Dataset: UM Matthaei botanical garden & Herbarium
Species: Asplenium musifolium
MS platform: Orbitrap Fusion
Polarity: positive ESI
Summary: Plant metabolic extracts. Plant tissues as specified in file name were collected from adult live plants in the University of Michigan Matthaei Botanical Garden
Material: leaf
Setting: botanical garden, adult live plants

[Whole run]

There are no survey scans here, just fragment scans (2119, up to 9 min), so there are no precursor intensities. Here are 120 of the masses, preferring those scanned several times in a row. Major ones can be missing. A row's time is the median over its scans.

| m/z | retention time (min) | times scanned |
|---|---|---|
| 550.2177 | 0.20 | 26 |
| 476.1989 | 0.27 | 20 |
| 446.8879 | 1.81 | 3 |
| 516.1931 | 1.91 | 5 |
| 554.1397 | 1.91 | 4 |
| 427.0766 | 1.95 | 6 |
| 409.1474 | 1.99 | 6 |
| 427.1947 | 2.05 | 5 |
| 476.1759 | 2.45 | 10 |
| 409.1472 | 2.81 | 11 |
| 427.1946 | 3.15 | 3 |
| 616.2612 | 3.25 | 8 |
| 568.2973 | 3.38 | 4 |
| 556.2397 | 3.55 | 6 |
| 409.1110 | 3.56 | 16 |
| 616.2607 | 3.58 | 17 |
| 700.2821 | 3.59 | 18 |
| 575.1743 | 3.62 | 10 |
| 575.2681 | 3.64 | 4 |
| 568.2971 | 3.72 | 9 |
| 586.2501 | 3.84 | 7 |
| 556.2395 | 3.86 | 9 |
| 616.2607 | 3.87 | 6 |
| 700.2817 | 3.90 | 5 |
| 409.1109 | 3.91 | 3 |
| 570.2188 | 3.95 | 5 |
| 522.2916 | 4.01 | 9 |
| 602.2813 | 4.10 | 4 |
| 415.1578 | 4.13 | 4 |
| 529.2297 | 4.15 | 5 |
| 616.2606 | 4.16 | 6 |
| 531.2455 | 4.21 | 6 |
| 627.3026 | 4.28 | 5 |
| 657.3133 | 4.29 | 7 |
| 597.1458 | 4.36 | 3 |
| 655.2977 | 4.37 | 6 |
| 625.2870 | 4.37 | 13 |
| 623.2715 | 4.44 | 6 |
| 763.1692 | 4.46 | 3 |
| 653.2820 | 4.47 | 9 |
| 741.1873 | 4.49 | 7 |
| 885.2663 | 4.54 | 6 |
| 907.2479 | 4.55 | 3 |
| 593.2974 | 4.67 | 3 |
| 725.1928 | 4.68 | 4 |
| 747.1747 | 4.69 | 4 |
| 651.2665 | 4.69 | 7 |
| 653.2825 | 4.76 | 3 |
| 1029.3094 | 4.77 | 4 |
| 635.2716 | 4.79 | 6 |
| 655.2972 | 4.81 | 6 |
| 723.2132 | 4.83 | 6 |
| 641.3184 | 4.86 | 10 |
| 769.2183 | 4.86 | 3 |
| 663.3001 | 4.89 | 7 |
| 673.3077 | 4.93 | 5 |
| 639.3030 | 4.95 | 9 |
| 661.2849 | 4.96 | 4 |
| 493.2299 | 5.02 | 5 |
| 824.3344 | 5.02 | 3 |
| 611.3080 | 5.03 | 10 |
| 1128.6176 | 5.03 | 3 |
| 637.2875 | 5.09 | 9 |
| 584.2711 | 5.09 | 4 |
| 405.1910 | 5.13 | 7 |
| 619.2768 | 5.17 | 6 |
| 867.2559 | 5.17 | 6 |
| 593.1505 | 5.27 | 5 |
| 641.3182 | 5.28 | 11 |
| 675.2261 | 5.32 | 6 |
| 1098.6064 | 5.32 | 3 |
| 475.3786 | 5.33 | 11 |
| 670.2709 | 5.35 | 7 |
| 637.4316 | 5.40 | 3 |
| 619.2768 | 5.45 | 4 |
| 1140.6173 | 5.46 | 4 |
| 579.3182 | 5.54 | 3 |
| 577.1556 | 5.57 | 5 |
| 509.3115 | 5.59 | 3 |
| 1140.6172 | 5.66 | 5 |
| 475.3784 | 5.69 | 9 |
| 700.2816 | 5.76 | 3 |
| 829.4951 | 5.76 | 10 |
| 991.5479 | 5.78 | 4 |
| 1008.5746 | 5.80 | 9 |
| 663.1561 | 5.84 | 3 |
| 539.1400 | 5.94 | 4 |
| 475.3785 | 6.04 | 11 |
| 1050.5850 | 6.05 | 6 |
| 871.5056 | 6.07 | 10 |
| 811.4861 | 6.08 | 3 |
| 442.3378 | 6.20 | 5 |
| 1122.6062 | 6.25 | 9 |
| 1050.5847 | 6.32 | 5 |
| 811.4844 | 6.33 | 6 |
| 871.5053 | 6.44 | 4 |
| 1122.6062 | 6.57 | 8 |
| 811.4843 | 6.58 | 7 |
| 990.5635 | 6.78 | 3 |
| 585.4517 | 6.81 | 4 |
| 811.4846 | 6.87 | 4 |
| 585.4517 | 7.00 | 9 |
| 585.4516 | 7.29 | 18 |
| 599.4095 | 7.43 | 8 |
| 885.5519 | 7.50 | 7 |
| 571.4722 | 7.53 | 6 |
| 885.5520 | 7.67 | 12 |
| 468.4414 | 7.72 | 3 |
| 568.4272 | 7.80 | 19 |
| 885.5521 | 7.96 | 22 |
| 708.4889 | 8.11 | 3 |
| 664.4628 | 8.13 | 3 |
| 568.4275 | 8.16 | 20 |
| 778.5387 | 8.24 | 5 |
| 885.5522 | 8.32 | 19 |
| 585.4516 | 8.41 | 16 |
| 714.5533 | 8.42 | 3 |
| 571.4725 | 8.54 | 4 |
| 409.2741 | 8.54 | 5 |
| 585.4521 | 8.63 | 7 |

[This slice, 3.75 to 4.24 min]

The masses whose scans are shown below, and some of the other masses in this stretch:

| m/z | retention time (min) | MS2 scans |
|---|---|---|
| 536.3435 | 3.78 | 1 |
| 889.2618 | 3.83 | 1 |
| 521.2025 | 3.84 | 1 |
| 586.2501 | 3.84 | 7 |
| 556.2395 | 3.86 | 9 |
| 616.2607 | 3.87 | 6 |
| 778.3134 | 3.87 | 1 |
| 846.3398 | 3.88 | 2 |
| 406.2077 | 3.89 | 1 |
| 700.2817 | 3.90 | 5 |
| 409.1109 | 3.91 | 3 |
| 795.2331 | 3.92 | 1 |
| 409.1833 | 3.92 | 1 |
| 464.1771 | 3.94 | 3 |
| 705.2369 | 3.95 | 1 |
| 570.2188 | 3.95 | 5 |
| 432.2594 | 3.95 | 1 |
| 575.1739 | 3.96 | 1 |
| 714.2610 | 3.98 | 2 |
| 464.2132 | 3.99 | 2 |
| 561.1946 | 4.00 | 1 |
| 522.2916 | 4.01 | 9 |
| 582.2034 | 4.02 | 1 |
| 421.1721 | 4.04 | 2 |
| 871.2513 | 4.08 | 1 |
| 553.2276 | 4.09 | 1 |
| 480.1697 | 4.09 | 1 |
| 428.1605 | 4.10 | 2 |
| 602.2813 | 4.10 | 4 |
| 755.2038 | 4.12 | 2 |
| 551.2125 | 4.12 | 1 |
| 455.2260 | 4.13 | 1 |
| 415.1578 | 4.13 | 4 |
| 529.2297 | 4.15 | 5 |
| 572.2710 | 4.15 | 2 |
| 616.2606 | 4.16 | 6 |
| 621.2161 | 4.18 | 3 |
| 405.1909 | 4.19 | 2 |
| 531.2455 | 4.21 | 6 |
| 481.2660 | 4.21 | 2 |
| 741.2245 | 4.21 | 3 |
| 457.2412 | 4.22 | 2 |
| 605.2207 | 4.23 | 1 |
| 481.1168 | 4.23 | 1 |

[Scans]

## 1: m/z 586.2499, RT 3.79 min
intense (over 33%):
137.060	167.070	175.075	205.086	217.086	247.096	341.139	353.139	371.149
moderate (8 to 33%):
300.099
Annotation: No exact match. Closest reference: Olivil 4'-O-glucoside, COc1cc(C2OCC(O)(Cc3ccc(OC4OC(CO)C(O)C(O)C4O)c(OC)c3)C2CO)ccc1O ([M+NH4]+ 556.2389), shifted by +30.0106 (+CH2O). 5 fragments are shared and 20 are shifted. Ion C27H40NO13+, neutral C27H36O13. The link is tentative.
Assigned peaks: 137.060: C8H9O2+; 167.070: C9H11O3+; 175.075: C11H11O2+; 205.086: C12H13O3+; 217.086: C13H13O3+; 247.096: C14H15O4+; 300.099: C17H16O5+•

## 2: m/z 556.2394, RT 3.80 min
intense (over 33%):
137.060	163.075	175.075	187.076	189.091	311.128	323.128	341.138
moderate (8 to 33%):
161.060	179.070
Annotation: Level 2: C26H34O12 | [M+NH4]+ | COc1cc(C(O)C2COC(c3ccc(OC4OC(CO)C(O)C(O)C4O)c(OC)c3)C2CO)ccc1O No standard was run, so an isomer is possible. Belongs to Lignan glycosides.
Assigned peaks: 137.060: C8H9O2+; 163.075: C10H11O2+; 175.075: C11H11O2+; 187.076: C12H11O2+; 189.091: C12H13O2+

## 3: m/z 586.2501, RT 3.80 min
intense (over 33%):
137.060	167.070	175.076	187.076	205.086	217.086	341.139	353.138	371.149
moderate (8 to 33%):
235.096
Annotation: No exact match. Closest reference: Olivil 4'-O-glucoside, COc1cc(C2OCC(O)(Cc3ccc(OC4OC(CO)C(O)C(O)C4O)c(OC)c3)C2CO)ccc1O ([M+NH4]+ 556.2389), shifted by +30.0106 (+CH2O). (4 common, 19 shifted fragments) Likely C27H36O13, observed as [M+NH4]+. The formula is firmer than the structure.
Assigned peaks: 137.060: C8H9O2+; 167.070: C9H11O3+; 175.076: C11H11O2+; 187.076: C12H11O2+; 205.086: C12H13O3+; 217.086: C13H13O3+; 235.096: C13H15O4+

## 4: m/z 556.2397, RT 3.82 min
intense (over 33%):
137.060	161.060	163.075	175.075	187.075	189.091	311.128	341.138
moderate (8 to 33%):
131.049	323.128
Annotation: COc1cc(C(O)C2COC(c3ccc(OC4OC(CO)C(O)C(O)C4O)c(OC)c3)C2CO)ccc1O or a close isomer (C26H34O12, [M+NH4]+). Estimated probability 0.92. Class: Lignan glycosides.
Assigned peaks: 131.049: C9H7O+; 137.060: C8H9O2+; 161.060: C10H9O2+; 163.075: C10H11O2+; 175.075: C11H11O2+; 187.075: C12H11O2+; 189.091: C12H13O2+
Ranked candidates for C26H34O12 [M+NH4]+: olivil 4-O-glucopyranoside, COc1cc(CC2(O)COC(c3ccc(OC4OC(CO)C(O)C(O)C4O)c(OC)c3)C2CO)ccc1O 0.08; COc1cc(C(O)C2COC(c3ccc(OC4OC(CO)C(O)C(O)C4O)c(OC)c3)C2CO)ccc1O 0.08; Olivil 4'-O-glucoside, COc1cc(C2OCC(O)(Cc3ccc(OC4OC(CO)C(O)C(O)C4O)c(OC)c3)C2CO)ccc1O 0.06; COc1cc2c(cc1O)CC(O)(CO)C(CO)C2c1ccc(OC2OC(CO)C(O)C(O)C2O)c(OC)c1 0.05; Tanegoside (Not validated), COc1cc(C2OCC(C(OC3OC(CO)C(O)C(O)C3O)c3ccc(O)c(OC)c3)C2CO)ccc1O 0.04; none of these 0.69

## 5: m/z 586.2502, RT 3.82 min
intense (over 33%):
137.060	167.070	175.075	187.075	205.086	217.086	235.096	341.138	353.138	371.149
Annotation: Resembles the [M+NH4]+ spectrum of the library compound (COc1cc(C(O)C2COC(c3ccc(OC4OC(CO)C(O)C(O)C4O)c(OC)c3)C2CO)ccc1O, m/z 556.2389); the precursor differs by +CH2O. (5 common, 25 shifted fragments) Ion C27H40NO13+, neutral C27H36O13. The scaffold is a hypothesis.
Assigned peaks: 137.060: C8H9O2+; 167.070: C9H11O3+; 175.075: C11H11O2+; 187.075: C12H11O2+; 205.086: C12H13O3+; 217.086: C13H13O3+; 235.096: C13H15O4+

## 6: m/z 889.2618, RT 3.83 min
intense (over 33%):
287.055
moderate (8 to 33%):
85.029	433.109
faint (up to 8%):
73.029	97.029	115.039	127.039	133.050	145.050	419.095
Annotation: [M+H]+ of C38H48O24; a weak lead is CC1OC(OCC2OC(Oc3c(-c4ccc(O)cc4)oc4cc(OC5OC(CO)C(O)C(O)C5O)cc(O)c4c3=O)C(OC3OCC(O)C(O)C3O)C(O)C2O)C(O)C(O)C1O or something close to it. Estimated probability 0.53. Class: Flavonoids.
Assigned peaks: 73.029: C3H5O2+; 85.029: C4H5O2+; 97.029: C5H5O2+; 115.039: C5H7O3+; 127.039: C6H7O3+; 133.050: C5H9O4+; 145.050: C6H9O4+; 287.055: C15H11O6+

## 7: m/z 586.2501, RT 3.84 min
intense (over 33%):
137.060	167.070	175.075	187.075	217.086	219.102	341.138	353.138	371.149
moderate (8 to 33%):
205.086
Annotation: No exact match. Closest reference: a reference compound, COc1cc(C(O)C2COC(c3ccc(OC4OC(CO)C(O)C(O)C4O)c(OC)c3)C2CO)ccc1O ([M+NH4]+ 556.2389), shifted by +30.0106 (+CH2O). (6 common, 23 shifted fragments) Formula C27H36O13, [M+NH4]+. The formula is firmer than the structure.
Assigned peaks: 137.060: C8H9O2+; 167.070: C9H11O3+; 175.075: C11H11O2+; 187.075: C12H11O2+; 205.086: C12H13O3+; 217.086: C13H13O3+; 219.102: C13H15O3+

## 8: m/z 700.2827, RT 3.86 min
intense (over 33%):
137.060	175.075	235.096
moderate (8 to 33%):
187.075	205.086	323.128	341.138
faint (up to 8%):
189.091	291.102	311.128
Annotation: Level 2: Pinoresinol diglucoside | C32H42O16 | [M+NH4]+ | COc1cc(C2OCC3C(c4ccc(OC5OC(CO)C(O)C(O)C5O)c(OC)c4)OCC23)ccc1OC1OC(CO)C(O)C(O)C1O Stereochemistry is not determined. (Lignans, neolignans and related compounds > Lignan glycosides).
Assigned peaks: 137.060: C8H9O2+; 175.075: C11H11O2+; 187.075: C12H11O2+; 189.091: C12H13O2+; 205.086: C12H13O3+; 235.096: C13H15O4+; 291.102: C19H15O3+; 311.128: C19H19O4+; 323.128: C20H19O4+; 341.138: C20H21O5+

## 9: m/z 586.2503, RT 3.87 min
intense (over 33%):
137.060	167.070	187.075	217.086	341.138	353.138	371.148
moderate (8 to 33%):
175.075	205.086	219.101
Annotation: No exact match. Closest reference: Olivil 4'-O-glucoside, COc1cc(C2OCC(O)(Cc3ccc(OC4OC(CO)C(O)C(O)C4O)c(OC)c3)C2CO)ccc1O ([M+NH4]+ 556.2389), shifted by +30.0106 (+CH2O). (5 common, 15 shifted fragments) Formula C27H36O13, [M+NH4]+. The link is tentative.
Assigned peaks: 137.060: C8H9O2+; 167.070: C9H11O3+; 175.075: C11H11O2+; 187.075: C12H11O2+; 205.086: C12H13O3+; 217.086: C13H13O3+; 219.101: C13H15O3+

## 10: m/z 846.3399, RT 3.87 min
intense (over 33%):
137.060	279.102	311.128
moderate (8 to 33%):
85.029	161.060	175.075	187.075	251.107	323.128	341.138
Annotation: Ion C38H56NO20+, likely [M+NH4]+ of C38H52O20; structure open. Estimated probability 0.97.
Assigned peaks: 85.029: C4H5O2+; 137.060: C8H9O2+; 161.060: C10H9O2+; 175.075: C11H11O2+; 187.075: C12H11O2+; 251.107: C17H15O2+; 279.102: C18H15O3+; 311.128: C19H19O4+; 323.128: C20H19O4+; 341.138: C20H21O5+

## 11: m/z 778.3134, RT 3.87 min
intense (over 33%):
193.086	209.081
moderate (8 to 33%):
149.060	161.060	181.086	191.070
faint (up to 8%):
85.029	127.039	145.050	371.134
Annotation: Ion C34H52NO19+, likely [M+NH4]+ of C34H48O19; structure open. Estimated probability 0.98.
Assigned peaks: 85.029: C4H5O2+; 145.050: C6H9O4+; 149.060: C9H9O2+; 161.060: C10H9O2+; 181.086: C10H13O3+; 191.070: C11H11O3+; 193.086: C11H13O3+; 209.081: C11H13O4+; 371.134: C17H23O9+

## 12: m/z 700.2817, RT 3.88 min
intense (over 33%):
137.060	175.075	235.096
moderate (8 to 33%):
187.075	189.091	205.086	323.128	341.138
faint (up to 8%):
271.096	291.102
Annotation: Putatively Pinoresinol diglucoside (C32H42O16, [M+NH4]+): COc1cc(C2OCC3C(c4ccc(OC5OC(CO)C(O)C(O)C5O)c(OC)c4)OCC23)ccc1OC1OC(CO)C(O)C(O)C1O Stereochemistry is not determined. Class: Lignan glycosides.
Assigned peaks: 137.060: C8H9O2+; 175.075: C11H11O2+; 187.075: C12H11O2+; 189.091: C12H13O2+; 205.086: C12H13O3+; 235.096: C13H15O4+; 271.096: C16H15O4+; 291.102: C19H15O3+; 323.128: C20H19O4+; 341.138: C20H21O5+

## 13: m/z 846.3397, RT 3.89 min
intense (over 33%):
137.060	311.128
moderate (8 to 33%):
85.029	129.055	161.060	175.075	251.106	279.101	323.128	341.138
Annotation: Ion C38H56NO20+, likely [M+NH4]+ of C38H52O20; structure open. Estimated probability 0.97.
Assigned peaks: 85.029: C4H5O2+; 129.055: C6H9O3+; 137.060: C8H9O2+; 161.060: C10H9O2+; 175.075: C11H11O2+; 251.106: C17H15O2+; 279.101: C18H15O3+; 311.128: C19H19O4+; 323.128: C20H19O4+; 341.138: C20H21O5+

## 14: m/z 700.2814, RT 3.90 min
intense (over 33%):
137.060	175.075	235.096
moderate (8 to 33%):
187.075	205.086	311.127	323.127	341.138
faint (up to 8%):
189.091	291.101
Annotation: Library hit: Pinoresinol diglucoside; C32H42O16; [M+NH4]+; COc1cc(C2OCC3C(c4ccc(OC5OC(CO)C(O)C(O)C5O)c(OC)c4)OCC23)ccc1OC1OC(CO)C(O)C(O)C1O. A positional isomer or stereoisomer could give the same spectrum. (Lignans, neolignans and related compounds > Lignan glycosides).
Assigned peaks: 137.060: C8H9O2+; 175.075: C11H11O2+; 187.075: C12H11O2+; 189.091: C12H13O2+; 205.086: C12H13O3+; 235.096: C13H15O4+; 311.127: C19H19O4+; 341.138: C20H21O5+

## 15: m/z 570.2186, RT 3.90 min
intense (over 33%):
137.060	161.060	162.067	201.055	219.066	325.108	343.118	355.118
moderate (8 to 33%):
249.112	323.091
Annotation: Ion C26H36NO13+, likely [M+NH4]+ of C26H32O13; structure open. Estimated probability 0.98.
Assigned peaks: 137.060: C8H9O2+; 161.060: C10H9O2+; 162.067: C10H10O2+•; 201.055: C12H9O3+; 219.066: C12H11O4+; 249.112: C14H17O4+; 343.118: C19H19O6+
Ranked candidates for C26H32O13 [M+NH4]+: COc1cc(C=CC(=O)O)ccc1OC(CO)C(O)c1ccc(OC2OC(CO)C(O)C(O)C2O)c(OC)c1 0.08; COc1cc(C(OC2OC(CO)C(O)C(O)C2O)C(CO)Oc2ccc(C=CC(=O)O)cc2OC)ccc1O (in silico) 0.05; none of these 0.87

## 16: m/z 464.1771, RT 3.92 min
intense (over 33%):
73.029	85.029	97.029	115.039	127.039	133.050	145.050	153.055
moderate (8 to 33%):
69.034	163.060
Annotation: Gaultherin, C19H26O12, [M+NH4]+, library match (level 2). SMILES COC(=O)c1ccccc1OC1OC(COC2OCC(O)C(O)C2O)C(O)C(O)C1O A positional isomer or stereoisomer could give the same spectrum. Class: Organic oxygen compounds > Organooxygen compounds.
Assigned peaks: 69.034: C4H5O+; 73.029: C3H5O2+; 85.029: C4H5O2+; 97.029: C5H5O2+; 115.039: C5H7O3+; 127.039: C6H7O3+; 133.050: C5H9O4+; 145.050: C6H9O4+; 153.055: C8H9O3+; 163.060: C6H11O5+

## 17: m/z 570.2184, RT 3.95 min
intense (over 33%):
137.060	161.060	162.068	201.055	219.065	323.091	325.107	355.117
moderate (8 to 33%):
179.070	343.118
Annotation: Ion C26H36NO13+, likely [M+NH4]+ of C26H32O13; structure open. Estimated probability 0.98.
Assigned peaks: 137.060: C8H9O2+; 161.060: C10H9O2+; 162.068: C10H10O2+•; 179.070: C10H11O3+; 201.055: C12H9O3+; 219.065: C12H11O4+; 343.118: C19H19O6+
Ranked candidates for C26H32O13 [M+NH4]+: COc1cc(C=CC(=O)O)ccc1OC(CO)C(O)c1ccc(OC2OC(CO)C(O)C(O)C2O)c(OC)c1 0.08; COc1cc(C(OC2OC(CO)C(O)C(O)C2O)C(CO)Oc2ccc(C=CC(=O)O)cc2OC)ccc1O (in silico) 0.05; none of these 0.87

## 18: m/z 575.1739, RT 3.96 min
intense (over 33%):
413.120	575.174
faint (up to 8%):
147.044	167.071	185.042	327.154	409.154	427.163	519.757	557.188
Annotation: Elutes with scan 15, and the two masses fit one molecule, C26H32O13, as [M+NH4]+ there and [M+Na]+ here. So this ion is probably C26H32NaO13+.
Assigned peaks: 185.042: C6H10NaO5+; 413.120: C20H22NaO8+; 575.174: precursor

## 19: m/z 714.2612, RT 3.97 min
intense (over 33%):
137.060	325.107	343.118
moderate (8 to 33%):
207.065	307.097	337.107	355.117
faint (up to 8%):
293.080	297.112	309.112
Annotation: Ion C32H44NO17+, likely [M+NH4]+ of C32H40O17; structure open. Estimated probability 0.99.
Assigned peaks: 137.060: C8H9O2+; 207.065: C11H11O4+; 293.080: C18H13O4+; 297.112: C18H17O4+; 307.097: C19H15O4+; 309.112: C19H17O4+; 325.107: C19H17O5+; 337.107: C20H17O5+; 343.118: C19H19O6+; 355.117: C20H19O6+

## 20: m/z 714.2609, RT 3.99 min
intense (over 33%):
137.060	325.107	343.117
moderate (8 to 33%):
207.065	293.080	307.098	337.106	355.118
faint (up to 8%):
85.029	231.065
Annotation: Ion C32H44NO17+, likely [M+NH4]+ of C32H40O17; structure open. Estimated probability 0.99.
Assigned peaks: 85.029: C4H5O2+; 137.060: C8H9O2+; 207.065: C11H11O4+; 231.065: C13H11O4+; 293.080: C18H13O4+; 325.107: C19H17O5+; 343.117: C19H19O6+; 355.118: C20H19O6+

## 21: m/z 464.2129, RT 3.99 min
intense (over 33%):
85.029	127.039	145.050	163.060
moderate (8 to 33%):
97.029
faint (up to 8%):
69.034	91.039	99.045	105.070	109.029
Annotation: Ion C20H34NO11+, likely [M+NH4]+ of C20H30O11; structure open. Estimated probability 1.00. Class: Organooxygen compounds.
Assigned peaks: 85.029: C4H5O2+; 91.039: C3H7O3+; 97.029: C5H5O2+; 105.070: C8H9+; 109.029: C6H5O2+; 127.039: C6H7O3+; 145.050: C6H9O4+; 163.060: C6H11O5+
Ranked candidates for C20H30O11 [M+NH4]+: OCC1OC(OCC2OC(OCCc3ccccc3)C(O)C(O)C2O)C(O)C(O)C1O 0.13; Phenethyl sophoroside, OCC1OC(OC2C(OCCc3ccccc3)OC(CO)C(O)C2O)C(O)C(O)C1O 0.07; none of these 0.80

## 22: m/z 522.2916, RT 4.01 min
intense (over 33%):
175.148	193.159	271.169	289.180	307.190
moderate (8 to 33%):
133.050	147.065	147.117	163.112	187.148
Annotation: Ion C24H44NO11+, likely [M+NH4]+ of C24H40O11; structure open. Estimated probability 0.98.
Assigned peaks: 133.050: C5H9O4+; 147.065: C6H11O4+; 147.117: C11H15+; 163.112: C11H15O+; 175.148: C13H19+; 187.148: C14H19+; 193.159: C13H21O+; 271.169: C18H23O2+

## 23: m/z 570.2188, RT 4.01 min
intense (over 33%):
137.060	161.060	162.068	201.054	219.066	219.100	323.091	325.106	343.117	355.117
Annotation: Ion C26H36NO13+, likely [M+NH4]+ of C26H32O13; structure open. Estimated probability 0.98.
Assigned peaks: 137.060: C8H9O2+; 161.060: C10H9O2+; 162.068: C10H10O2+•; 201.054: C12H9O3+; 219.066: C12H11O4+; 343.117: C19H19O6+
Ranked candidates for C26H32O13 [M+NH4]+: COc1cc(C=CC(=O)O)ccc1OC(CO)C(O)c1ccc(OC2OC(CO)C(O)C(O)C2O)c(OC)c1 0.08; COc1cc(C(OC2OC(CO)C(O)C(O)C2O)C(CO)Oc2ccc(C=CC(=O)O)cc2OC)ccc1O (in silico) 0.05; none of these 0.87

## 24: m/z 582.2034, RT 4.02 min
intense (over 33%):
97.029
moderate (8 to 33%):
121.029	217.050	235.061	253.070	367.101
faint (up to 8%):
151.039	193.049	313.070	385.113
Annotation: Tentative composition C23H36NO16+. Estimated probability 0.79.
Assigned peaks: 97.029: C5H5O2+; 121.029: C7H5O2+; 217.050: C12H9O4+; 235.061: C12H11O5+; 253.070: C12H13O6+

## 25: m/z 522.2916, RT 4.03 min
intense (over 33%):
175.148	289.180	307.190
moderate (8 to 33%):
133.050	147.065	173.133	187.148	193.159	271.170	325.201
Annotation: Ion C24H44NO11+, likely [M+NH4]+ of C24H40O11; structure open. Estimated probability 0.98.
Assigned peaks: 133.050: C5H9O4+; 147.065: C6H11O4+; 173.133: C13H17+; 175.148: C13H19+; 187.148: C14H19+; 193.159: C13H21O+; 271.170: C18H23O2+; 325.201: C18H29O5+

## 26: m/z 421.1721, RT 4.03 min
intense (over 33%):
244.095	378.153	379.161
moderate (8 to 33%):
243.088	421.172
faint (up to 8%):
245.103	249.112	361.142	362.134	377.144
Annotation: Ion C19H25N4O7+, likely [M+H]+ of C19H24N4O7; structure open. Estimated probability 0.92.
Assigned peaks: 243.088: C12H11N4O2+; 244.095: C12H12N4O2+•; 362.134: C17H20N3O6+ (C2H5NO lost); 378.153: C17H22N4O6+•; 379.161: C17H23N4O6+ (C2H2O lost); 421.172: precursor
Ranked candidates for C19H24N4O7 [M+H]+: CC(=O)N1c2cc(C)c(C)cc2N(CC(O)C(O)C(O)CO)c2[nH]c(=O)[nH]c(=O)c21 (in silico) 0.20; none of these 0.80

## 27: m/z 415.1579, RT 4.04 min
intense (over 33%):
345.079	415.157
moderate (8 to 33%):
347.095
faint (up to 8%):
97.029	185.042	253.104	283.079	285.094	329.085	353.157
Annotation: Ion C17H28NaO10+, likely [M+Na]+ of C17H28O10; structure open. Estimated probability 0.99. Class: Saccharolipids.
Assigned peaks: 97.029: C5H5O2+; 185.042: C6H10NaO5+; 253.104: C11H18NaO5+; 283.079: C11H16NaO7+; 329.085: C12H18NaO9+ (C5H10O lost); 345.079: C12H18NaO10+ (C5H10 lost); 347.095: C12H20NaO10+ (C5H8 lost); 353.157: C16H26NaO7+ (CH2O3 lost); 415.157: precursor
Ranked candidates for C17H28O10 [M+Na]+: C=CC(C)(C)OC1OC(COC(=O)CC(C)(O)CC(=O)O)C(O)C(O)C1O (in silico) 0.14; CC(C)=CCOC1OC(COC(=O)CC(C)(O)CC(=O)O)C(O)C(O)C1O (in silico) 0.03; none of these 0.83

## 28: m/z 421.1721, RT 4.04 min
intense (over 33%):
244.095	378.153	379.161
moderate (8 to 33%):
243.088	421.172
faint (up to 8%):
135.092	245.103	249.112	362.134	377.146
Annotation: Ion C19H25N4O7+, likely [M+H]+ of C19H24N4O7; structure open. Estimated probability 0.92.
Assigned peaks: 243.088: C12H11N4O2+; 244.095: C12H12N4O2+•; 249.112: C14H17O4+; 362.134: C17H20N3O6+ (C2H5NO lost); 378.153: C17H22N4O6+•; 379.161: C17H23N4O6+ (C2H2O lost); 421.172: precursor
Ranked candidates for C19H24N4O7 [M+H]+: CC(=O)N1c2cc(C)c(C)cc2N(CC(O)C(O)C(O)CO)c2[nH]c(=O)[nH]c(=O)c21 (in silico) 0.20; none of these 0.80

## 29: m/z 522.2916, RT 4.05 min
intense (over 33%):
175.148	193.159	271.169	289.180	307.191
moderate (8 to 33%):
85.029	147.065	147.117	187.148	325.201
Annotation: Ion C24H44NO11+, likely [M+NH4]+ of C24H40O11; structure open. Estimated probability 0.98.
Assigned peaks: 85.029: C4H5O2+; 147.065: C6H11O4+; 147.117: C11H15+; 175.148: C13H19+; 187.148: C14H19+; 193.159: C13H21O+; 271.169: C18H23O2+; 325.201: C18H29O5+

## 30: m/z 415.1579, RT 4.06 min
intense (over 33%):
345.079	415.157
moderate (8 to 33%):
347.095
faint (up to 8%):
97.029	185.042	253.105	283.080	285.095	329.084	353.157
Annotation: Ion C17H28NaO10+, likely [M+Na]+ of C17H28O10; structure open. Estimated probability 0.99. Class: Saccharolipids.
Assigned peaks: 97.029: C5H5O2+; 185.042: C6H10NaO5+; 253.105: C11H18NaO5+; 283.080: C11H16NaO7+; 345.079: C12H18NaO10+ (C5H10 lost); 347.095: C12H20NaO10+ (C5H8 lost); 353.157: C16H26NaO7+ (CH2O3 lost); 415.157: precursor
Ranked candidates for C17H28O10 [M+Na]+: C=CC(C)(C)OC1OC(COC(=O)CC(C)(O)CC(=O)O)C(O)C(O)C1O (in silico) 0.14; CC(C)=CCOC1OC(COC(=O)CC(C)(O)CC(=O)O)C(O)C(O)C1O (in silico) 0.03; none of these 0.83

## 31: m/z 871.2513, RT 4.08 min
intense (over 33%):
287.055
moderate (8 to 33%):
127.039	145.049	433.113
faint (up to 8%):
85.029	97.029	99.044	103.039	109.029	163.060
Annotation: Tentative composition C38H47O23+. Estimated probability 0.83. Class: Flavonoids.
Assigned peaks: 85.029: C4H5O2+; 97.029: C5H5O2+; 103.039: C4H7O3+; 127.039: C6H7O3+; 145.049: C6H9O4+; 163.060: C6H11O5+; 287.055: C15H11O6+; 433.113: C21H21O10+

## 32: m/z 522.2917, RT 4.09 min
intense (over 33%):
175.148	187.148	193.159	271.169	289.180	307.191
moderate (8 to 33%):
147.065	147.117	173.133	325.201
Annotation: Ion C24H44NO11+, likely [M+NH4]+ of C24H40O11; structure open. Estimated probability 0.98.
Assigned peaks: 147.065: C6H11O4+; 147.117: C11H15+; 173.133: C13H17+; 175.148: C13H19+; 187.148: C14H19+; 193.159: C13H21O+; 271.169: C18H23O2+; 325.201: C18H29O5+

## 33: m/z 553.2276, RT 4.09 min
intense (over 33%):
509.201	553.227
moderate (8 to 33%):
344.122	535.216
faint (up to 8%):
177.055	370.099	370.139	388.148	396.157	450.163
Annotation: Ion C26H34N4NaO8+, likely [M+Na]+ of C26H34N4O8; structure open. Estimated probability 0.98.
Assigned peaks: 177.055: C10H9O3+; 344.122: C15H19N3NaO5+; 388.148: C17H23N3NaO6+; 509.201: C24H30N4NaO7+ (C2H4O lost); 535.216: C26H32N4NaO7+ (H2O lost); 553.227: precursor

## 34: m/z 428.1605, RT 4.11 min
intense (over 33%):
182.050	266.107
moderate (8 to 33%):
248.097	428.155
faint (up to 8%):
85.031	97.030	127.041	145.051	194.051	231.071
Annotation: Ion C17H26N5O6S+, likely [M+H]+ of C17H25N5O6S; structure open. Estimated probability 0.79.
Assigned peaks: 182.050: C6H8N5S+; 248.097: C11H14N5S+; 266.107: C11H16N5OS+
Ranked candidates for C17H25N5O6S [M+H]+: CSc1nc(NCC=C(C)COC2OC(CO)C(O)C(O)C2O)c2[nH]cnc2n1 (in silico) 0.11; none of these 0.89

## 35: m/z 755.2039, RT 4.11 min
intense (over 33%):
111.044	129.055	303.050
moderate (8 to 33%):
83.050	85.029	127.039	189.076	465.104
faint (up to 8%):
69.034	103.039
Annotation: Ion C33H39O20+, likely [M+H]+ of C33H38O20; structure open. Estimated probability 0.99. Class: Flavonoids.
Assigned peaks: 69.034: C4H5O+; 83.050: C5H7O+; 85.029: C4H5O2+; 103.039: C4H7O3+; 111.044: C6H7O2+; 127.039: C6H7O3+; 129.055: C6H9O3+; 189.076: C8H13O5+; 303.050: C15H11O7+; 465.104: C21H21O12+

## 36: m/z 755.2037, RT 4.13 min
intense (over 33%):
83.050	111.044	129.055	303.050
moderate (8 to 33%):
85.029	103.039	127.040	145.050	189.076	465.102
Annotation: Ion C33H39O20+, likely [M+H]+ of C33H38O20; structure open. Estimated probability 0.98. Class: Flavonoids.
Assigned peaks: 83.050: C5H7O+; 85.029: C4H5O2+; 103.039: C4H7O3+; 111.044: C6H7O2+; 127.040: C6H7O3+; 129.055: C6H9O3+; 145.050: C6H9O4+; 189.076: C8H13O5+; 303.050: C15H11O7+; 465.102: C21H21O12+

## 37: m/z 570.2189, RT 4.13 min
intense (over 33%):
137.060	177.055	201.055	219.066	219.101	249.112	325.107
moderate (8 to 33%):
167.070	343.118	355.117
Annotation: Ion C26H36NO13+, likely [M+NH4]+ of C26H32O13; structure open. Estimated probability 0.95.
Assigned peaks: 137.060: C8H9O2+; 167.070: C9H11O3+; 177.055: C10H9O3+; 201.055: C12H9O3+; 219.066: C12H11O4+; 219.101: C13H15O3+; 249.112: C14H17O4+; 343.118: C19H19O6+
Ranked candidates for C26H32O13 [M+NH4]+: COc1cc(C=CC(=O)O)ccc1OC(CO)C(O)c1ccc(OC2OC(CO)C(O)C(O)C2O)c(OC)c1 0.08; COc1cc(C(OC2OC(CO)C(O)C(O)C2O)C(CO)Oc2ccc(C=CC(=O)O)cc2OC)ccc1O (in silico) 0.05; none of these 0.87

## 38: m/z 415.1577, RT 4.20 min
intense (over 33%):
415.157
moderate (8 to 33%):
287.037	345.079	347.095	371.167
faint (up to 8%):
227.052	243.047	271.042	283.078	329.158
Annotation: Ion C17H28NaO10+, likely [M+Na]+ of C17H28O10; structure open. Estimated probability 0.74.
Assigned peaks: 227.052: C8H12NaO6+; 243.047: C8H12NaO7+; 271.042: C9H12NaO8+; 283.078: C11H16NaO7+; 287.037: C9H12NaO9+; 329.158: C14H26NaO7+ (C3H2O3 lost); 345.079: C12H18NaO10+ (C5H10 lost); 347.095: C12H20NaO10+ (C5H8 lost); 371.167: C16H28NaO8+ (CO2 lost); 415.157: precursor

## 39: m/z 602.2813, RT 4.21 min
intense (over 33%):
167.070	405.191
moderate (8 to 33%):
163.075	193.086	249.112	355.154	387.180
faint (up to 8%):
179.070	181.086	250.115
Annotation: [M+NH4]+ of C28H40O13; a weak lead is COc1cc(CC(CO)C(COC2OC(CO)C(O)C(O)C2O)Cc2cc(OC)c(O)c(OC)c2)cc(OC)c1O or something close to it. Estimated probability 0.51. Class: Lignan glycosides.
Assigned peaks: 163.075: C10H11O2+; 167.070: C9H11O3+; 179.070: C10H11O3+; 181.086: C10H13O3+; 193.086: C11H13O3+; 249.112: C14H17O4+; 405.191: C22H29O7+
Ranked candidates for C28H40O13 [M+NH4]+: COc1cc(CC(CO)C(COC2OC(CO)C(O)C(O)C2O)Cc2cc(OC)c(O)c(OC)c2)cc(OC)c1O 0.23; COCC(Cc1cc(OC)c(O)c(OC)c1)C(COC1OC(CO)C(O)C(O)C1O)Cc1cc(O)c(O)c(OC)c1 0.04; COc1cc(CC(CO)C(CO)Cc2cc(OC)c(OC3OC(CO)C(O)C(O)C3O)c(OC)c2)cc(OC)c1O 0.03; none of these 0.70

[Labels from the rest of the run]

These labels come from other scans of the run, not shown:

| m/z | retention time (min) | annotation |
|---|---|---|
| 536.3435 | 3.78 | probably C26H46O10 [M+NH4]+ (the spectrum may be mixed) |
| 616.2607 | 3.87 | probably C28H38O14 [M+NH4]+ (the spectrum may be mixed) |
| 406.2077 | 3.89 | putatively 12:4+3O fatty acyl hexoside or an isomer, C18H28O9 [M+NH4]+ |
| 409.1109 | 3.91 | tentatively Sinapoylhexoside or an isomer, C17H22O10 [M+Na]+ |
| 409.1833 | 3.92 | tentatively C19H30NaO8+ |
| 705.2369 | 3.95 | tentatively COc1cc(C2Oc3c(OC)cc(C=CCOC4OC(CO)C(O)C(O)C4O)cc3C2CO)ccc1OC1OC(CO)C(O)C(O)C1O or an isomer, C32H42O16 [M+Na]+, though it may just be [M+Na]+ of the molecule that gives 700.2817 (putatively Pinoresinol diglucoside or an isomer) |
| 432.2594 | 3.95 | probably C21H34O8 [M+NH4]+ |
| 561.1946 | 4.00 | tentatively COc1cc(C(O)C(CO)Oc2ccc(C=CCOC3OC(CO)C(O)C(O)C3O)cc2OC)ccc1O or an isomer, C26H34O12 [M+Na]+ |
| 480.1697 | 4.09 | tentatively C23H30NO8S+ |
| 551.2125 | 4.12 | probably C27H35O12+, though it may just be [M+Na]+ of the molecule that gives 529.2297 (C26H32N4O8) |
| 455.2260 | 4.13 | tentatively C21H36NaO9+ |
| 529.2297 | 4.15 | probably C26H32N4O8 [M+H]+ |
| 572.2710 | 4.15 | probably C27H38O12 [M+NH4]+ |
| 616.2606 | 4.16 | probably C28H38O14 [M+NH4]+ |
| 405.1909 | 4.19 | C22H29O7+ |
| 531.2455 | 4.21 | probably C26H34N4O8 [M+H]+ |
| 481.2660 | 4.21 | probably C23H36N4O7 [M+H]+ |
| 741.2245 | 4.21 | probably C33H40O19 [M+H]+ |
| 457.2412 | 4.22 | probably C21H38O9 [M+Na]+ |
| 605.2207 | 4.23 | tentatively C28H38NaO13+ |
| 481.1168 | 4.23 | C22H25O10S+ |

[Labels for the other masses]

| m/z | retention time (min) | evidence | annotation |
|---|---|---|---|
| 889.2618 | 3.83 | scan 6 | tentatively CC1OC(OCC2OC(Oc3c(-c4ccc(O)cc4)oc4cc(OC5OC(CO)C(O)C(O)C5O)cc(O)c4c3=O)C(OC3OCC(O)C(O)C3O)C(O)C2O)C(O)C(O)C1O or an isomer, C38H48O24 [M+H]+ |
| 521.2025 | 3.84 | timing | probably [M+H-H2O]+ of the molecule that gives 556.2395 (C26H34O12) |
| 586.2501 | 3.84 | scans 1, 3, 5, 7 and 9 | probably C27H36O13 [M+NH4]+ |
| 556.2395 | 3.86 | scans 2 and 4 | putatively COc1cc(C(O)C2COC(c3ccc(OC4OC(CO)C(O)C(O)C4O)c(OC)c3)C2CO)ccc1O or an isomer, C26H34O12 [M+NH4]+ |
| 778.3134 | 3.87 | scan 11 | probably C34H48O19 [M+NH4]+ |
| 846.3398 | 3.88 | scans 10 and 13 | probably C38H52O20 [M+NH4]+ |
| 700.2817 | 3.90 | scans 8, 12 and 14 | putatively Pinoresinol diglucoside or an isomer, C32H42O16 [M+NH4]+ |
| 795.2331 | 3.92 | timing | probably [2M+Na]+ of the molecule that gives 409.1109 (tentatively Sinapoylhexoside or an isomer) |
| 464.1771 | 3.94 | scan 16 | putatively Gaultherin or an isomer, C19H26O12 [M+NH4]+ |
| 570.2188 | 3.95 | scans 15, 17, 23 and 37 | probably C26H32O13 [M+NH4]+ |
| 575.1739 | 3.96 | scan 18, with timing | probably [M+Na]+ of the molecule that gives 570.2188 (C26H32O13) |
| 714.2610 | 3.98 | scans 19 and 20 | probably C32H40O17 [M+NH4]+ |
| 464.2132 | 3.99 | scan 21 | probably C20H30O11 [M+NH4]+ |
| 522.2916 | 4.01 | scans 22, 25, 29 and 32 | probably C24H40O11 [M+NH4]+ |
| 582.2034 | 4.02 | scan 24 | tentatively C23H36NO16+ |
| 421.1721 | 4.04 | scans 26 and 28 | probably C19H24N4O7 [M+H]+ |
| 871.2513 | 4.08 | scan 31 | tentatively C38H47O23+ |
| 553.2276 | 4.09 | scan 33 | probably C26H34N4O8 [M+Na]+ |
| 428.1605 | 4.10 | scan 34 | probably C17H25N5O6S [M+H]+ |
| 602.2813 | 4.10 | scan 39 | tentatively COc1cc(CC(CO)C(COC2OC(CO)C(O)C(O)C2O)Cc2cc(OC)c(O)c(OC)c2)cc(OC)c1O or an isomer, C28H40O13 [M+NH4]+ |
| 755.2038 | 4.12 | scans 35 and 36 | probably C33H38O20 [M+H]+ |
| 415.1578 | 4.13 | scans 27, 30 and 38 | probably C17H28O10 [M+Na]+ |
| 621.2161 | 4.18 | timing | probably [M+Na]+ of the molecule that gives 616.2606 (C28H38O14) |

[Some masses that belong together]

- At 3.86 min, 2 masses probably come from one molecule, putatively COc1cc(C(O)C2COC(c3ccc(OC4OC(CO)C(O)C(O)C4O)c(OC)c3)C2CO)ccc1O or an isomer (C26H34O12): 556.2395 [M+NH4]+ and 521.2025 [M+H-H2O]+.
- At 3.91 min, 2 masses probably come from one molecule, tentatively Sinapoylhexoside or an isomer (C17H22O10): 409.1109 [M+Na]+ and 795.2331 [2M+Na]+.
- At 3.95 min, 2 masses probably come from one molecule, C26H32O13: 570.2188 [M+NH4]+ and 575.1739 [M+Na]+.
- At 4.16 min, 2 masses probably come from one molecule, C28H38O14: 616.2606 [M+NH4]+ and 621.2161 [M+Na]+.